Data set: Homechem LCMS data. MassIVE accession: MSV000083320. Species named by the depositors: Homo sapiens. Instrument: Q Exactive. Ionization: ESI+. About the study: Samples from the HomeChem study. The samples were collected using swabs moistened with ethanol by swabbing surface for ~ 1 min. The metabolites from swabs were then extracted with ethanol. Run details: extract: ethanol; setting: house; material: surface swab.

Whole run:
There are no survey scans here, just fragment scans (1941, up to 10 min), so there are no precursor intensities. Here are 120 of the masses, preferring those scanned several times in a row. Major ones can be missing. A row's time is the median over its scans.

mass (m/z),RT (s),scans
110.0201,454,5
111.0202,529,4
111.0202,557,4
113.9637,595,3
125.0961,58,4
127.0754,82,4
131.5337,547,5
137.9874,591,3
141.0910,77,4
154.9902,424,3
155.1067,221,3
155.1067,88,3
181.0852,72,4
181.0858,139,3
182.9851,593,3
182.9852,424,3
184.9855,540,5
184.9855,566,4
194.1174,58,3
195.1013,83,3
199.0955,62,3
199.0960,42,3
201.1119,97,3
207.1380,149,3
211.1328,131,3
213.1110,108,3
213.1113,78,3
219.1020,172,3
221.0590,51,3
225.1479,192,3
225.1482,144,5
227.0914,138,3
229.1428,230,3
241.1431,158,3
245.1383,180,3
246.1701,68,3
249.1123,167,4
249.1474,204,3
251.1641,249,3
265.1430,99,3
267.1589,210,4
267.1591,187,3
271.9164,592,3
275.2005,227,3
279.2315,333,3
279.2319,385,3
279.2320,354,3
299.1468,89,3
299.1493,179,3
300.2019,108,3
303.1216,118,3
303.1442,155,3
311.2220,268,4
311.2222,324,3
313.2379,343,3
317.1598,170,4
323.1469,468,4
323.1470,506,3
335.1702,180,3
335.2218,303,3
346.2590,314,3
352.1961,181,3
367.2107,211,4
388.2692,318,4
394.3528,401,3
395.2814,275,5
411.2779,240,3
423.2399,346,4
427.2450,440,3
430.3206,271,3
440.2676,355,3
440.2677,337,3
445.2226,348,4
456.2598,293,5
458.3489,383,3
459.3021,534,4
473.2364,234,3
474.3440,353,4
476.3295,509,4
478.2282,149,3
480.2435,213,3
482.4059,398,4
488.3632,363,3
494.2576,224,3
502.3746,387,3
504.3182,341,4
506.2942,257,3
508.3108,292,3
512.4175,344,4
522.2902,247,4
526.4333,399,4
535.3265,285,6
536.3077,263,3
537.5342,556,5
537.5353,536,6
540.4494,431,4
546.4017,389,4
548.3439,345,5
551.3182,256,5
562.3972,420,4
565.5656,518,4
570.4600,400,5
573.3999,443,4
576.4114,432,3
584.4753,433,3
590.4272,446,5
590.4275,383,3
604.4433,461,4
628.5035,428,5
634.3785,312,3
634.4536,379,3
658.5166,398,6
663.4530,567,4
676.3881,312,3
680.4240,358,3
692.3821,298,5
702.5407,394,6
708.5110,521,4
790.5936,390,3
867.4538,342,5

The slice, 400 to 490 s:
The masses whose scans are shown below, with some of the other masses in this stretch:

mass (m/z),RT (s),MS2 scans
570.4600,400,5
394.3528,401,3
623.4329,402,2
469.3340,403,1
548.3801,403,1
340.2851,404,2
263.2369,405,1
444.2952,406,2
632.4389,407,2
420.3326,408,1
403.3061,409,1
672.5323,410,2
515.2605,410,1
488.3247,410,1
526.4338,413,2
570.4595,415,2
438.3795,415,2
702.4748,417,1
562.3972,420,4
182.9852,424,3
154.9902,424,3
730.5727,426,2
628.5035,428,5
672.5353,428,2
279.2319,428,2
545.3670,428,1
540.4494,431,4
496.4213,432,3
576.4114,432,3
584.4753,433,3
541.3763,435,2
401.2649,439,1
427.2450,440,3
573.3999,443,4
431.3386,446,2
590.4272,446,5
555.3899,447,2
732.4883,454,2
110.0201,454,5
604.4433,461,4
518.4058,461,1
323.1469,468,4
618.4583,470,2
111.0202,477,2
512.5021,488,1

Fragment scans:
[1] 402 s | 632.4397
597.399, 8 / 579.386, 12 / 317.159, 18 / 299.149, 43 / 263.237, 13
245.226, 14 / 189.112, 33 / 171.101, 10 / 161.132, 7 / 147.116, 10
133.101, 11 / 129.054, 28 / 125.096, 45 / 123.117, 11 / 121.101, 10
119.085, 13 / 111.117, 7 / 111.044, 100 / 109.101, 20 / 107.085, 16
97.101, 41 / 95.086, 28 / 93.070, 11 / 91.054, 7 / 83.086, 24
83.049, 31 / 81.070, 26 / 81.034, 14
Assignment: By mass alone: 171.101 C9H15O3+, 161.132 C12H17+, 133.101 C10H13+, 129.054 C6H9O3+, 123.117 C9H15+, 119.085 C9H11+, 111.117 C8H15+, 111.044 C6H7O2+, 109.101 C8H13+, 107.085 C8H11+, 97.101 C7H13+, 95.086 C7H11+, 93.070 C7H9+, 91.054 C7H7+, 83.086 C6H11+, 83.049 C5H7O+, 81.070 C6H9+, 81.034 C5H5O+.

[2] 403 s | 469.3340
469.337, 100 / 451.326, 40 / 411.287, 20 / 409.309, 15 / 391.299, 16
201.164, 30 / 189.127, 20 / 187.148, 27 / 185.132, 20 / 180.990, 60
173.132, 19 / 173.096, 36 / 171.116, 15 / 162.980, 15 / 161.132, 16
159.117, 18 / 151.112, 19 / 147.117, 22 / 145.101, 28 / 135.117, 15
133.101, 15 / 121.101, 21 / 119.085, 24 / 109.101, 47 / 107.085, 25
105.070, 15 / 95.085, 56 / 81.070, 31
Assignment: By mass alone: 173.132 C13H17+, 171.116 C13H15+, 161.132 C12H17+, 159.117 C12H15+, 151.112 C10H15O+, 147.117 C11H15+, 145.101 C11H13+, 135.117 C10H15+, 133.101 C10H13+, 119.085 C9H11+, 109.101 C8H13+, 107.085 C8H11+, 105.070 C8H9+, 95.085 C7H11+, 81.070 C6H9+.

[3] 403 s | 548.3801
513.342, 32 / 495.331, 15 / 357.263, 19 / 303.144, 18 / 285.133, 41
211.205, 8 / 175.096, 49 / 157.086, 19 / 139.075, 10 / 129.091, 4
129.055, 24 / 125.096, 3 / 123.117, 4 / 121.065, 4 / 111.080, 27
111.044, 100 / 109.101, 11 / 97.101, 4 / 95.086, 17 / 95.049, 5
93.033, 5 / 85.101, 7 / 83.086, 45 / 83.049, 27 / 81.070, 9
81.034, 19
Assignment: Ion C28H54NO9+, likely [M+NH4]+ of C28H50O9; structure open. Confidence 0.96.
Peak assignments:
- 513.342 C28H49O8+ loss of H2O + NH3
- 495.331 C28H47O7+ loss of 2 H2O + NH3
- 357.263 C20H37O5+
- 303.144 C14H23O7+
- 285.133 C14H21O6+
- 211.205 C14H27O+
- 175.096 C8H15O4+
- 157.086 C8H13O3+
- 139.075 C8H11O2+
- 129.091 C7H13O2+
- 129.055 C6H9O3+
- 111.080 C7H11O+
- 111.044 C6H7O2+
- 109.101 C8H13+
- 95.086 C7H11+
- 95.049 C6H7O+
- 93.033 C6H5O+
- 85.101 C6H13+
- 83.086 C6H11+
- 83.049 C5H7O+
- 81.070 C6H9+
- 81.034 C5H5O+

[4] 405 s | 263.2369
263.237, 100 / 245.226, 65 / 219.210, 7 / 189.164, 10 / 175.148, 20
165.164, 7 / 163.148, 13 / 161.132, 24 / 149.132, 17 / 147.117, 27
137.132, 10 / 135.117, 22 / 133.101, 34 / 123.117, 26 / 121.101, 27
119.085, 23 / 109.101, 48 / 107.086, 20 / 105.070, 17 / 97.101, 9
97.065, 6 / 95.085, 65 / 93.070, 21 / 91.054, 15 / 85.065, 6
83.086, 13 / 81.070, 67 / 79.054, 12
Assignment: Ion formula C18H31O+; adduct and structure open. Confidence 1.00. Likely class: Fatty Acyls.
Peak assignments:
- 263.237 precursor
- 245.226 C18H29+ loss of H2O
- 219.210 C16H27+ loss of C2H4O
- 189.164 C14H21+ loss of C4H10O
- 175.148 C13H19+ loss of C5H12O
- 165.164 C12H21+ loss of C6H10O
- 163.148 C12H19+
- 161.132 C12H17+
- 149.132 C11H17+
- 147.117 C11H15+
- 137.132 C10H17+
- 135.117 C10H15+
- 133.101 C10H13+
- 123.117 C9H15+
- 119.085 C9H11+
- 109.101 C8H13+
- 107.086 C8H11+
- 105.070 C8H9+
- 97.101 C7H13+
- 97.065 C6H9O+
- 95.085 C7H11+
- 93.070 C7H9+
- 91.054 C7H7+
- 85.065 C5H9O+
- 83.086 C6H11+
- 81.070 C6H9+
- 79.054 C6H7+

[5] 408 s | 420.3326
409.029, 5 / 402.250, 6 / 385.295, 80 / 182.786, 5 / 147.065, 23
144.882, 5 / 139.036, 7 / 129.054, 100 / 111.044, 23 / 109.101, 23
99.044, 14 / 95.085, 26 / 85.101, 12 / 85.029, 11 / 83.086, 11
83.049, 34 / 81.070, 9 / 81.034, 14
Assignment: Tentatively Span 40, CCCCCCCCCCCCCCCC(=O)OCC(O)C1OCC(O)C1O or a related isomer (C22H42O6, [M+NH4]+). Confidence 0.52. Likely class: Fatty Acyls.
Peak assignments:
- 385.295 C22H41O5+ loss of H2O + NH3
- 147.065 C6H11O4+
- 129.054 C6H9O3+
- 111.044 C6H7O2+
- 109.101 C8H13+
- 99.044 C5H7O2+
- 95.085 C7H11+
- 85.101 C6H13+
- 85.029 C4H5O2+
- 83.086 C6H11+
- 83.049 C5H7O+
- 81.070 C6H9+
- 81.034 C5H5O+

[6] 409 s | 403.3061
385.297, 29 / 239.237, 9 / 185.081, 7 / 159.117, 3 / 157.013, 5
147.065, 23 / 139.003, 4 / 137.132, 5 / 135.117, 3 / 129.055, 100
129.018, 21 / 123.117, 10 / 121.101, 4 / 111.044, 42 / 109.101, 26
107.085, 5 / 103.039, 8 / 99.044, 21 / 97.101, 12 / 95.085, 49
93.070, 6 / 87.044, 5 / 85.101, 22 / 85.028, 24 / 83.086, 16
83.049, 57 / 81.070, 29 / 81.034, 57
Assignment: Elutes with scan 5, and together they fit one molecule, C22H42O6, as [M+NH4]+ there and [M+H]+ here. So this ion is probably C22H43O6+.
Peak assignments:
- 239.237 C16H31O+
- 185.081 C9H13O4+
- 147.065 C6H11O4+
- 137.132 C10H17+
- 129.055 C6H9O3+
- 129.018 C5H5O4+
- 123.117 C9H15+
- 111.044 C6H7O2+
- 109.101 C8H13+
- 107.085 C8H11+
- 103.039 C4H7O3+
- 99.044 C5H7O2+
- 97.101 C7H13+
- 95.085 C7H11+
- 93.070 C7H9+
- 87.044 C4H7O2+
- 85.101 C6H13+
- 85.028 C4H5O2+
- 83.086 C6H11+
- 83.049 C5H7O+
- 81.070 C6H9+
- 81.034 C5H5O+
Candidates, with the chance of each:
- 0.28 Span 40, CCCCCCCCCCCCCCCC(=O)OCC(O)C1OCC(O)C1O as [M+H]+
- 0.18 CCCCCCCCCCCCCCCC(=O)OC(CO)C(O)C(O)C(O)CO as [M+H-H2O]+
- 0.18 CCCCCCCCCCCCCCCC(=O)OC(C(O)CO)C(O)C(O)CO as [M+H-H2O]+
- 0.10 2,3,4,5,6-pentahydroxyhexyl hexadecanoate, CCCCCCCCCCCCCCCC(=O)OCC(O)C(O)C(O)C(O)CO as [M+H-H2O]+
- 0.26 none of these

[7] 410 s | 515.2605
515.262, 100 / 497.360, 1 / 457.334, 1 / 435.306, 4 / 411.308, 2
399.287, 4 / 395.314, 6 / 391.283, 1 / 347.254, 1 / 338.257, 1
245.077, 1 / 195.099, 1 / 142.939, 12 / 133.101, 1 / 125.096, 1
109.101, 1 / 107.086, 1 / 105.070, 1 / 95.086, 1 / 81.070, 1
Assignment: By mass alone: 109.101 C8H13+, 107.086 C8H11+, 105.070 C8H9+, 95.086 C7H11+, 81.070 C6H9+.

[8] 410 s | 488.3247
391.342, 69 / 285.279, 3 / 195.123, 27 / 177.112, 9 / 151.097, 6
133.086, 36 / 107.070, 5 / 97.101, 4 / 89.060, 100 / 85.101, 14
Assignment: Likely CCCCCCCCCCCCCCOCCOCCOCCOCCOS(=O)(=O)O or a close isomer (C22H46O8S, [M+NH4]+). Confidence 0.74. Likely class: Organic sulfuric acids and derivatives.
Peak assignments:
- 391.342 C22H47O5+ loss of H3NO3S
- 195.123 C8H19O5+
- 177.112 C8H17O4+
- 151.097 C6H15O4+
- 133.086 C6H13O3+
- 107.070 C4H11O3+
- 89.060 C4H9O2+
- 85.101 C6H13+

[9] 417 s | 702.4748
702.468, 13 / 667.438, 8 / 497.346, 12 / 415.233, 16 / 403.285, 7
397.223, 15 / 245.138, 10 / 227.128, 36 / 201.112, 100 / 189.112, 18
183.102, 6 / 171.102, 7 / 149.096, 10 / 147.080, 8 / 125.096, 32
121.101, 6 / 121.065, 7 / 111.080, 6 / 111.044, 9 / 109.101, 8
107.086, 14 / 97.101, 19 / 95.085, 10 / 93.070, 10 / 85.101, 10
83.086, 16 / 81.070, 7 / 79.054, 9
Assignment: By mass alone: 171.102 C9H15O3+, 149.096 C10H13O+, 121.065 C8H9O+, 111.080 C7H11O+, 111.044 C6H7O2+, 109.101 C8H13+, 107.086 C8H11+, 97.101 C7H13+, 95.085 C7H11+, 93.070 C7H9+, 85.101 C6H13+, 83.086 C6H11+, 81.070 C6H9+, 79.054 C6H7+.

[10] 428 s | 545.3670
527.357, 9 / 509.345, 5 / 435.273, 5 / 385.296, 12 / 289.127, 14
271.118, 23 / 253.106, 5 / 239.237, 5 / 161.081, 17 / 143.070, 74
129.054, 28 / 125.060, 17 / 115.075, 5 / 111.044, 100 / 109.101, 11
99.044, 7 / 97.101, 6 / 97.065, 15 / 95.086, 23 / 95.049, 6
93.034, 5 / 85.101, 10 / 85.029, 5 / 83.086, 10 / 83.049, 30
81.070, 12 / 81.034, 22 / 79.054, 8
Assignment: Best ion formula, uncertain: C29H53O9+. This ion alone may not settle the call. Confidence 0.75.
Peak assignments:
- 527.357 C29H51O8+ loss of H2O
- 385.296 C22H41O5+
- 289.127 C13H21O7+
- 271.118 C13H19O6+
- 239.237 C16H31O+
- 161.081 C7H13O4+
- 143.070 C7H11O3+
- 129.054 C6H9O3+
- 125.060 C7H9O2+
- 115.075 C6H11O2+
- 111.044 C6H7O2+
- 109.101 C8H13+
- 99.044 C5H7O2+
- 97.101 C7H13+
- 97.065 C6H9O+
- 95.086 C7H11+
- 95.049 C6H7O+
- 93.034 C6H5O+
- 85.101 C6H13+
- 85.029 C4H5O2+
- 83.086 C6H11+
- 83.049 C5H7O+
- 81.070 C6H9+
- 81.034 C5H5O+
- 79.054 C6H7+

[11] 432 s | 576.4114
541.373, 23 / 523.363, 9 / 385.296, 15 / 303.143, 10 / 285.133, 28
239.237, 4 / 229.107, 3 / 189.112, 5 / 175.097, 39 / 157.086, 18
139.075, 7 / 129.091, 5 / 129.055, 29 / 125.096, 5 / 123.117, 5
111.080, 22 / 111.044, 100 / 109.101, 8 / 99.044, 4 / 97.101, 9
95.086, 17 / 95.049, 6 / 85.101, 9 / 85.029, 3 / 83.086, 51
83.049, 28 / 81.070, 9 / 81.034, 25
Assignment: Tentatively CCCCCCCCCCCCCCCCCC(=O)OC(CO)C1OCC(O)C1OC(=O)CCCCC(=O)O or a related isomer (C30H54O9, [M+NH4]+). Confidence 0.50.
Peak assignments:
- 541.373 C30H53O8+ loss of H2O + NH3
- 523.363 C30H51O7+ loss of 2 H2O + NH3
- 385.296 C22H41O5+
- 303.143 C14H23O7+
- 285.133 C14H21O6+
- 239.237 C16H31O+
- 189.112 C9H17O4+
- 175.097 C8H15O4+
- 157.086 C8H13O3+
- 139.075 C8H11O2+
- 129.091 C7H13O2+
- 129.055 C6H9O3+
- 123.117 C9H15+
- 111.080 C7H11O+
- 111.044 C6H7O2+
- 109.101 C8H13+
- 99.044 C5H7O2+
- 97.101 C7H13+
- 95.086 C7H11+
- 95.049 C6H7O+
- 85.101 C6H13+
- 83.086 C6H11+
- 83.049 C5H7O+
- 81.070 C6H9+
- 81.034 C5H5O+

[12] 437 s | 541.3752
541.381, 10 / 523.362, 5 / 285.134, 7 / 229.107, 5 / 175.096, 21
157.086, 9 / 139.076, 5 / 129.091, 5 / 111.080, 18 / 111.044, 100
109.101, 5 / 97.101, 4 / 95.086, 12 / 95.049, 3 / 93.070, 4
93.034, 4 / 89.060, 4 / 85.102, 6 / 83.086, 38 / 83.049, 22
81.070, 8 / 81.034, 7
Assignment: Comes out with scan 11, and the two masses fit one molecule, C30H54O9, as [M+NH4]+ there and [M+H-H2O]+ here. So this ion is probably C30H53O8+.
Peak assignments:
- 523.362 C30H51O7+ loss of H2O
- 285.134 C14H21O6+
- 229.107 C11H17O5+
- 175.096 C8H15O4+
- 157.086 C8H13O3+
- 139.076 C8H11O2+
- 129.091 C7H13O2+
- 111.080 C7H11O+
- 111.044 C6H7O2+
- 109.101 C8H13+
- 95.086 C7H11+
- 93.070 C7H9+
- 93.034 C6H5O+
- 85.102 C6H13+
- 83.086 C6H11+
- 83.049 C5H7O+
- 81.070 C6H9+
- 81.034 C5H5O+

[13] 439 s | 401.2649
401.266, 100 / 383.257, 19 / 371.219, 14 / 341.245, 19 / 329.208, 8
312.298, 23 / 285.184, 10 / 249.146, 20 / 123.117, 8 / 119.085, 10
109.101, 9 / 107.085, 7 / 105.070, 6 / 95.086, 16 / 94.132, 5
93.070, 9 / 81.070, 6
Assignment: By mass alone: 123.117 C9H15+, 119.085 C9H11+, 109.101 C8H13+, 107.085 C8H11+, 105.070 C8H9+, 95.086 C7H11+, 93.070 C7H9+, 81.070 C6H9+.

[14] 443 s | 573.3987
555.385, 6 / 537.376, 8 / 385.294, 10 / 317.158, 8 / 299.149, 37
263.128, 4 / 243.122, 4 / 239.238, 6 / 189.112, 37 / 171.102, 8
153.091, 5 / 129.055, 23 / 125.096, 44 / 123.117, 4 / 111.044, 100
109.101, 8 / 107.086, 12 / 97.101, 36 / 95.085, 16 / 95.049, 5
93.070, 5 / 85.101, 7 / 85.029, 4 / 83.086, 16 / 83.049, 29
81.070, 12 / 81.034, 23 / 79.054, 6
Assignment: Ion C31H57O9+, likely [M+H]+ of C31H56O9; structure open. Confidence 0.98.
Peak assignments:
- 385.294 C22H41O5+
- 299.149 C15H23O6+
- 239.238 C16H31O+
- 189.112 C9H17O4+
- 171.102 C9H15O3+
- 153.091 C9H13O2+
- 129.055 C6H9O3+
- 123.117 C9H15+
- 111.044 C6H7O2+
- 109.101 C8H13+
- 107.086 C8H11+
- 97.101 C7H13+
- 95.085 C7H11+
- 95.049 C6H7O+
- 93.070 C7H9+
- 85.101 C6H13+
- 83.086 C6H11+
- 83.049 C5H7O+
- 81.070 C6H9+
- 81.034 C5H5O+
- 79.054 C6H7+

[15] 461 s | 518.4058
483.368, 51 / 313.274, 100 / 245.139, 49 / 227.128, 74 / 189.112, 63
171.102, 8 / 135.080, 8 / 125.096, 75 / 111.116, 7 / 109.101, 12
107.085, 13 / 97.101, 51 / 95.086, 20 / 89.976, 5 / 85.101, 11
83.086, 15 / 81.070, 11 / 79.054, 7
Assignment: Ion formula C28H56NO7+; adduct and structure open. Confidence 1.00. Likely class: Glycerolipids.
Peak assignments:
- 483.368 C28H51O6+ loss of H2O + NH3
- 313.274 C19H37O3+
- 245.139 C12H21O5+
- 227.128 C12H19O4+
- 189.112 C9H17O4+
- 171.102 C9H15O3+
- 111.116 C8H15+
- 109.101 C8H13+
- 107.085 C8H11+
- 97.101 C7H13+
- 95.086 C7H11+
- 85.101 C6H13+
- 83.086 C6H11+
- 81.070 C6H9+
- 79.054 C6H7+

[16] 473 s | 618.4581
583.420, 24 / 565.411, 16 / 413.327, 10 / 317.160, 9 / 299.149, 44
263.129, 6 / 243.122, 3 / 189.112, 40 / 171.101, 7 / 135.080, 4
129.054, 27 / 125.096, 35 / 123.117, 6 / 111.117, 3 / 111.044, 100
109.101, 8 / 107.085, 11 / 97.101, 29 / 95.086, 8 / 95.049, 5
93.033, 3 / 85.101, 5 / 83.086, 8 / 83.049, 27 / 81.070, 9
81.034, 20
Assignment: Ion C33H64NO9+, likely [M+NH4]+ of C33H60O9; structure open. Confidence 0.97.
Peak assignments:
- 583.420 C33H59O8+ loss of H2O + NH3
- 565.411 C33H57O7+ loss of 2 H2O + NH3
- 413.327 C24H45O5+
- 317.160 C15H25O7+
- 299.149 C15H23O6+
- 263.129 C15H19O4+
- 189.112 C9H17O4+
- 171.101 C9H15O3+
- 129.054 C6H9O3+
- 123.117 C9H15+
- 111.044 C6H7O2+
- 109.101 C8H13+
- 107.085 C8H11+
- 97.101 C7H13+
- 95.086 C7H11+
- 95.049 C6H7O+
- 85.101 C6H13+
- 83.086 C6H11+
- 83.049 C5H7O+
- 81.070 C6H9+
- 81.034 C5H5O+

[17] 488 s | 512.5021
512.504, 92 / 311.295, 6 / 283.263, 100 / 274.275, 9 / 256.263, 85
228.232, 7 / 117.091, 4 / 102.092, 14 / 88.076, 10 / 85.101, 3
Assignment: Ion formula C32H66NO3+; adduct and structure open. Confidence 0.99.
Peak assignments:
- 512.504 precursor
- 311.295 C20H39O2+
- 283.263 C18H35O2+
- 274.275 C16H36NO2+
- 256.263 C16H34NO+
- 228.232 C14H30NO+
- 117.091 C6H13O2+
- 102.092 C5H12NO+
- 88.076 C4H10NO+

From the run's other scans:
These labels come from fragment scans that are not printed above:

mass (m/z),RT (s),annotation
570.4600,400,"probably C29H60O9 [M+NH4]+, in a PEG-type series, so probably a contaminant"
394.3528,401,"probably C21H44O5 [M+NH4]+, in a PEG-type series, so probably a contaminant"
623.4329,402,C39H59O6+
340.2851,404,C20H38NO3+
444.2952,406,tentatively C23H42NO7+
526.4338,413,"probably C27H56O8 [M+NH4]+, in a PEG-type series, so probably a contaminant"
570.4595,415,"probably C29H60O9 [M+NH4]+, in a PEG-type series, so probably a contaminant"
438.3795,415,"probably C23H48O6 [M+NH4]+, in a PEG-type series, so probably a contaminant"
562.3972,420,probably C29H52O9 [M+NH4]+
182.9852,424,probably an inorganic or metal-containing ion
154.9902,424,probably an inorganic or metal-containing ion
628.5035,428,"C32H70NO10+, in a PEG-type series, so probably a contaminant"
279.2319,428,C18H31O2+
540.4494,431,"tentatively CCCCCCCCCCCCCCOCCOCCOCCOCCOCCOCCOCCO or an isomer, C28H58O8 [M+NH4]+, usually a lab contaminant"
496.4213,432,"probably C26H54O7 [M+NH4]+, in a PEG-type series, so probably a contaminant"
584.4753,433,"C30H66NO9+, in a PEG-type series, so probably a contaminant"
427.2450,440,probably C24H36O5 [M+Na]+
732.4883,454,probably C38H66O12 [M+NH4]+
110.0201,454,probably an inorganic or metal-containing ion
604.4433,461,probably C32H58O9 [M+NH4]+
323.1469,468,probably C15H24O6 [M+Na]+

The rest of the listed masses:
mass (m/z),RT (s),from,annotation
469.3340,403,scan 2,unassigned
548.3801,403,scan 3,probably C28H50O9 [M+NH4]+
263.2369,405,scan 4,C18H31O+
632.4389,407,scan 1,unassigned
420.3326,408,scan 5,"tentatively Span 40 or an isomer, C22H42O6 [M+NH4]+, usually a lab contaminant"
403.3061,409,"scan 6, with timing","probably [M+H]+ of the molecule that gives 420.3326 (tentatively Span 40 or an isomer), usually a lab contaminant"
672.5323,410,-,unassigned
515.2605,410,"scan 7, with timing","probably [M+2Na-H]+ of the molecule that gives 488.3247 (likely CCCCCCCCCCCCCCOCCOCCOCCOCCOS(=O)(=O)O or an isomer), usually a lab contaminant"
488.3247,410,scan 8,"likely CCCCCCCCCCCCCCOCCOCCOCCOCCOS(=O)(=O)O or an isomer, C22H46O8S [M+NH4]+, usually a lab contaminant"
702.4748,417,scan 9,unassigned
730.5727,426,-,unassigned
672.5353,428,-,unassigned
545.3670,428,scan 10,tentatively C29H53O9+
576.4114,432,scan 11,"tentatively CCCCCCCCCCCCCCCCCC(=O)OC(CO)C1OCC(O)C1OC(=O)CCCCC(=O)O or an isomer, C30H54O9 [M+NH4]+"
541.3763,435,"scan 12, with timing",probably [M+H-H2O]+ of the molecule that gives 576.4114 (C30H54O9)
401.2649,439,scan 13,unassigned
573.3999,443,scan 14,probably C31H56O9 [M+H]+
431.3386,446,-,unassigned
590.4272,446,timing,probably [M+NH4]+ of the molecule that gives 573.3999 (C31H56O9)
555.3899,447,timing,probably [M+H-H2O]+ of the molecule that gives 573.3999 (C31H56O9)
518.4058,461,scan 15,C28H56NO7+
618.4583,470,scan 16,probably C33H60O9 [M+NH4]+
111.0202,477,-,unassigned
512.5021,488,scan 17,C32H66NO3+

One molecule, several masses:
- At 408 s, 2 masses probably come from one molecule, tentatively Span 40 or an isomer (C22H42O6), usually a lab contaminant: 420.3326 [M+NH4]+ and 403.3061 [M+H]+.
- At 410 s, 2 masses probably come from one molecule, likely CCCCCCCCCCCCCCOCCOCCOCCOCCOS(=O)(=O)O or an isomer (C22H46O8S), usually a lab contaminant: 488.3247 [M+NH4]+ and 515.2605 [M+2Na-H]+.
- At 432 s, 2 masses probably come from one molecule, tentatively CCCCCCCCCCCCCCCCCC(=O)OC(CO)C1OCC(O)C1OC(=O)CCCCC(=O)O or an isomer (C30H54O9): 576.4114 [M+NH4]+ and 541.3763 [M+H-H2O]+.
- At 443 s, 3 masses probably come from one molecule, C31H56O9: 573.3999 [M+H]+, 590.4272 [M+NH4]+ and 555.3899 [M+H-H2O]+.